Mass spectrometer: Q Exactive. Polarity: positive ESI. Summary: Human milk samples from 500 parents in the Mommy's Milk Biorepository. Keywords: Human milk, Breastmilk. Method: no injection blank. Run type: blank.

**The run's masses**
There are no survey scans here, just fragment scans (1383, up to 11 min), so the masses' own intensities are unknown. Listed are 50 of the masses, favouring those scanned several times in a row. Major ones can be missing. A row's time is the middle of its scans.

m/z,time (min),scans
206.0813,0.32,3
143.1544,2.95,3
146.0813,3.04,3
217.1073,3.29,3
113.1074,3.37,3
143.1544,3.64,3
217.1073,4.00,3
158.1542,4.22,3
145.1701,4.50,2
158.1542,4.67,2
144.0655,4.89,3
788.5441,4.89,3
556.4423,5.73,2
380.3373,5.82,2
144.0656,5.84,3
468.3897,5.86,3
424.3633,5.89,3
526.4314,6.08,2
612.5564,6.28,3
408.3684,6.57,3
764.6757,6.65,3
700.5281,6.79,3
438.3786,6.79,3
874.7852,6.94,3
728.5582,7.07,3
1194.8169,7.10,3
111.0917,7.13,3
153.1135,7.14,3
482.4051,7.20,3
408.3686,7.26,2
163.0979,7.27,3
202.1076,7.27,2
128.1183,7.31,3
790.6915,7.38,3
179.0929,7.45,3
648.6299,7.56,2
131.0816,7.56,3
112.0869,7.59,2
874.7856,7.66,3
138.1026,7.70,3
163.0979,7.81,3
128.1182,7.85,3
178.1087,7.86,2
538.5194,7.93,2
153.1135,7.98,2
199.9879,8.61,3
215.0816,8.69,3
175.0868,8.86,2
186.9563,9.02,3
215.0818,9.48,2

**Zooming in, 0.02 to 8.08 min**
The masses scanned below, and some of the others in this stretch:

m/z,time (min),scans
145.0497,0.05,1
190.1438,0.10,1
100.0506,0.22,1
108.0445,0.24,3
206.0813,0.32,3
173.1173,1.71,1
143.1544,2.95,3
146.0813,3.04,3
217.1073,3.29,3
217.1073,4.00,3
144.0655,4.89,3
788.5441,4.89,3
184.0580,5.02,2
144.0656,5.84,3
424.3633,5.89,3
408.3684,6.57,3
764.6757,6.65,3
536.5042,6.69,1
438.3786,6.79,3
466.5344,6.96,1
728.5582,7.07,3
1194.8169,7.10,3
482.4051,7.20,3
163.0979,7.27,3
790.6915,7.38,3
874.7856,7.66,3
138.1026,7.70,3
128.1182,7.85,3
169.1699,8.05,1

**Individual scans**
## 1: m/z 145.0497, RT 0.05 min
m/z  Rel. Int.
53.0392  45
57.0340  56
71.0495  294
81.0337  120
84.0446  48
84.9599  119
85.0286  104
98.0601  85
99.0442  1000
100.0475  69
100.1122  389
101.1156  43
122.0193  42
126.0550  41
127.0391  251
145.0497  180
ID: The ion is C6H9O4+. Confidence 1.00.
Peaks: m/z 145.0497 C6H9O4+ precursor; m/z 127.0391 C6H7O3+ (loss of H2O); m/z 99.0442 C5H7O2+ (loss of CH2O2); m/z 85.0286 C4H5O2+ (loss of C2H4O2); m/z 81.0337 C5H5O+ (loss of CH2O2 + H2O); m/z 71.0495 C4H7O+ (loss of C2H2O3); m/z 57.0340 C3H5O+ (loss of C3H4O3); m/z 53.0392 C4H5+ (loss of C2H4O4)

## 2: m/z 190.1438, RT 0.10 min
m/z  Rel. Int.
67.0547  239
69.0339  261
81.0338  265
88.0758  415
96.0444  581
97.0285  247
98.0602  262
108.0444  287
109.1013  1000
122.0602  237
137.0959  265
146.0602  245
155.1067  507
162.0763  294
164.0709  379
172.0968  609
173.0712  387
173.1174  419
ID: The ion is C9H20NO3+. Confidence 1.00.
Peaks: m/z 173.1174 C9H17O3+ (loss of NH3); m/z 155.1067 C9H15O2+ (loss of H2O + NH3); m/z 137.0959 C9H13O+ (loss of 2 H2O + NH3); m/z 109.1013 C8H13+; m/z 97.0285 C5H5O2+; m/z 81.0338 C5H5O+; m/z 69.0339 C4H5O+; m/z 67.0547 C5H7+

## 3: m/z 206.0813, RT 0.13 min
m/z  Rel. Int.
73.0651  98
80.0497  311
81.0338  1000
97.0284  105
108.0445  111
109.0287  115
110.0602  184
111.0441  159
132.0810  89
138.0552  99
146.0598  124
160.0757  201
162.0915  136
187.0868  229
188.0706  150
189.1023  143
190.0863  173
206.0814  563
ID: The ion is C11H12NO3+. Confidence 1.00.
Peaks: m/z 206.0814 C11H12NO3+ precursor; m/z 188.0706 C11H10NO2+ (loss of H2O); m/z 162.0915 C10H12NO+ (loss of CO2); m/z 160.0757 C10H10NO+ (loss of CH2O2); m/z 146.0598 C9H8NO+ (loss of C2H4O2); m/z 138.0552 C7H8NO2+ (loss of C4H4O); m/z 132.0810 C9H10N+ (loss of C2H2O3); m/z 111.0441 C6H7O2+ (loss of C5H5NO); m/z 110.0602 C6H8NO+ (loss of C5H4O2); m/z 109.0287 C6H5O2+ (loss of C5H7NO); m/z 108.0445 C6H6NO+ (loss of C5H6O2); m/z 97.0284 C5H5O2+; m/z 81.0338 C5H5O+; m/z 80.0497 C5H6N+

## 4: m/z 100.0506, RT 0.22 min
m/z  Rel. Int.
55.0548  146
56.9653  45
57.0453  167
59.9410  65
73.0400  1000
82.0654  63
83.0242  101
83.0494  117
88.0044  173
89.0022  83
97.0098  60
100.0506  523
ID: Likely formula C3H5N3O ([M+H]+, ion C3H6N3O+). Confidence 0.97.
Structure candidates for C3H5N3O [M+H]+, most likely first: 12% cyanomethylurea, N#CCNC(N)=O; 7% 5-amino-1H-imidazol-4-ol, Nc1[nH]cnc1O; 6% N=C1OC(=N)C1N (in silico); 5% 4-amino-1,3-dihydroimidazol-2-one, Nc1c[nH]c(=O)[nH]1; 5% 2,5-dihydro-1H-1,3,5-triazin-6-one, O=C1NC=NCN1; 65% other
Peaks: m/z 100.0506 C3H6N3O+ precursor; m/z 83.0242 C3H3N2O+ (loss of NH3); m/z 73.0400 C2H5N2O+ (loss of HCN); m/z 57.0453 C2H5N2+ (loss of HNCO)

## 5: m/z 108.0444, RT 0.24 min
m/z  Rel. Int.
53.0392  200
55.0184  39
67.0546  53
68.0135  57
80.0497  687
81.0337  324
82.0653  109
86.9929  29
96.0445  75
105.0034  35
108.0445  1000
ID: The ion is C6H6NO+. Confidence 0.99.
Structure candidates, most likely first: 18% 3-amino-4-hydroxycyclohexa-2,5-dien-1-one, NC1=CC(=O)C=CC1O as [M+H-H2O]+; 5% Pyridine-3-carbaldehyde, O=Cc1cccnc1 as [M+H]+; 77% other
Peaks: m/z 108.0445 C6H6NO+ precursor; m/z 81.0337 C5H5O+ (loss of HCN); m/z 80.0497 C5H6N+ (loss of CO); m/z 68.0135 C3H2NO+ (loss of C3H4); m/z 55.0184 C3H3O+ (loss of C3H3N); m/z 53.0392 C4H5+ (loss of C2HNO)

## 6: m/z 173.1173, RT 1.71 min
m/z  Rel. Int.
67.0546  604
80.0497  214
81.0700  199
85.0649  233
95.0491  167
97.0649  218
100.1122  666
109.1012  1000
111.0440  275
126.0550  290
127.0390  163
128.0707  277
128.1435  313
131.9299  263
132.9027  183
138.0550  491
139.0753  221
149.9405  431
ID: Likely formula C9H16O3 ([M+H]+, ion C9H17O3+). Some main peaks are unassigned, so the spectrum may be mixed.

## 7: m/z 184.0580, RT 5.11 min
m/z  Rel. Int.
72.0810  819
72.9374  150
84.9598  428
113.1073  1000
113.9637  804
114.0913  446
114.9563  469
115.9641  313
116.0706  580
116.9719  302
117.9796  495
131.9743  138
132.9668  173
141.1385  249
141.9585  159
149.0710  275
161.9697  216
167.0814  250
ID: Tentative composition C6H11NNaO4+. Some main peaks are unassigned, so the spectrum may be mixed.

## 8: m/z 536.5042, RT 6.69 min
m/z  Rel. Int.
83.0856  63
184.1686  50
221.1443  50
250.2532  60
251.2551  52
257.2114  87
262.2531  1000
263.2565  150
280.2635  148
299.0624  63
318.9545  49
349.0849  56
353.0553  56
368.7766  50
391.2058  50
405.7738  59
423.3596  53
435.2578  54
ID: Likely formula C34H65NO3 ([M+H]+, ion C34H66NO3+). Confidence 0.91. Likely class: Sphingolipids. A better scan would help confirm this.
Peaks: m/z 280.2635 C18H34NO+; m/z 262.2531 C18H32N+; m/z 257.2114 C15H29O3+; m/z 250.2532 C17H32N+; m/z 83.0856 C6H11+

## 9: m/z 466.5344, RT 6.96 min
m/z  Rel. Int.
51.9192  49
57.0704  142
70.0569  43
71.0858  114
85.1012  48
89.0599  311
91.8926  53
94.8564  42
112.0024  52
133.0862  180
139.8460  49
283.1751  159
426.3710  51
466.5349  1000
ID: By mass alone: 133.0862 C6H13O3+, 89.0599 C4H9O2+, 85.1012 C6H13+, 71.0858 C5H11+, 57.0704 C4H9+. Possible markers: 133.0862 (polyethylene glycol unit), 89.0599 (polyethylene glycol unit).

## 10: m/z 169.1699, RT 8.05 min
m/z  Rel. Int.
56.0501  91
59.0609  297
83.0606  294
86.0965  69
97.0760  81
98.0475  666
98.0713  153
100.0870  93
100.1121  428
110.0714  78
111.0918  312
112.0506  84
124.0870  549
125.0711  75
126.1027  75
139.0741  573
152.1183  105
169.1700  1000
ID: Tentative composition C10H21N2+. This ion alone may not settle the call.

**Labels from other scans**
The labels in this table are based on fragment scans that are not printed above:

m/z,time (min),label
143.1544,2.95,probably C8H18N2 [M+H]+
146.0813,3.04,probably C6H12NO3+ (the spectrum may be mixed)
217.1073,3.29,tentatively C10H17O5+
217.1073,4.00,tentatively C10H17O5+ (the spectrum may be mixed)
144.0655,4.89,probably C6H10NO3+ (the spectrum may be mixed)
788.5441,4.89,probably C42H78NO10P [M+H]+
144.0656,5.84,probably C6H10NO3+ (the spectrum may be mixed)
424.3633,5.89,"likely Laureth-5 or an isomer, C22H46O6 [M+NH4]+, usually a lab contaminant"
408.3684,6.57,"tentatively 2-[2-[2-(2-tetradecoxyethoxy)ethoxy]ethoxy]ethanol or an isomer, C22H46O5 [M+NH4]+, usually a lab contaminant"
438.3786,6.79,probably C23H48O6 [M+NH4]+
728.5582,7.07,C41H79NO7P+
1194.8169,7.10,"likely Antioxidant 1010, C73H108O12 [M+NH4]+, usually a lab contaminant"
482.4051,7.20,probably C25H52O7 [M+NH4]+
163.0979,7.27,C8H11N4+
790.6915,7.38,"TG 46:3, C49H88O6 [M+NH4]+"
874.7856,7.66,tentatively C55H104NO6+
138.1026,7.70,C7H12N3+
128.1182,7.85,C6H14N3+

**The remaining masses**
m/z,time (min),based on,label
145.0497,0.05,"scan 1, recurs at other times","C6H9O4+ (perhaps background, or a peak's tail)"
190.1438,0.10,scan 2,C9H20NO3+
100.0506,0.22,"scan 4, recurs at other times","probably C3H5N3O [M+H]+ (perhaps background, or a peak's tail)"
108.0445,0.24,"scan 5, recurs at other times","C6H6NO+ (perhaps background, or a peak's tail)"
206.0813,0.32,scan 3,C11H12NO3+
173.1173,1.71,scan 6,probably C9H16O3 [M+H]+ (the spectrum may be mixed)
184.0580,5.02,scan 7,tentatively C6H11NNaO4+ (the spectrum may be mixed)
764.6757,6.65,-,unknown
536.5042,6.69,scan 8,probably C34H65NO3 [M+H]+
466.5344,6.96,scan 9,unknown
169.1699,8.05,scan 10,tentatively C10H21N2+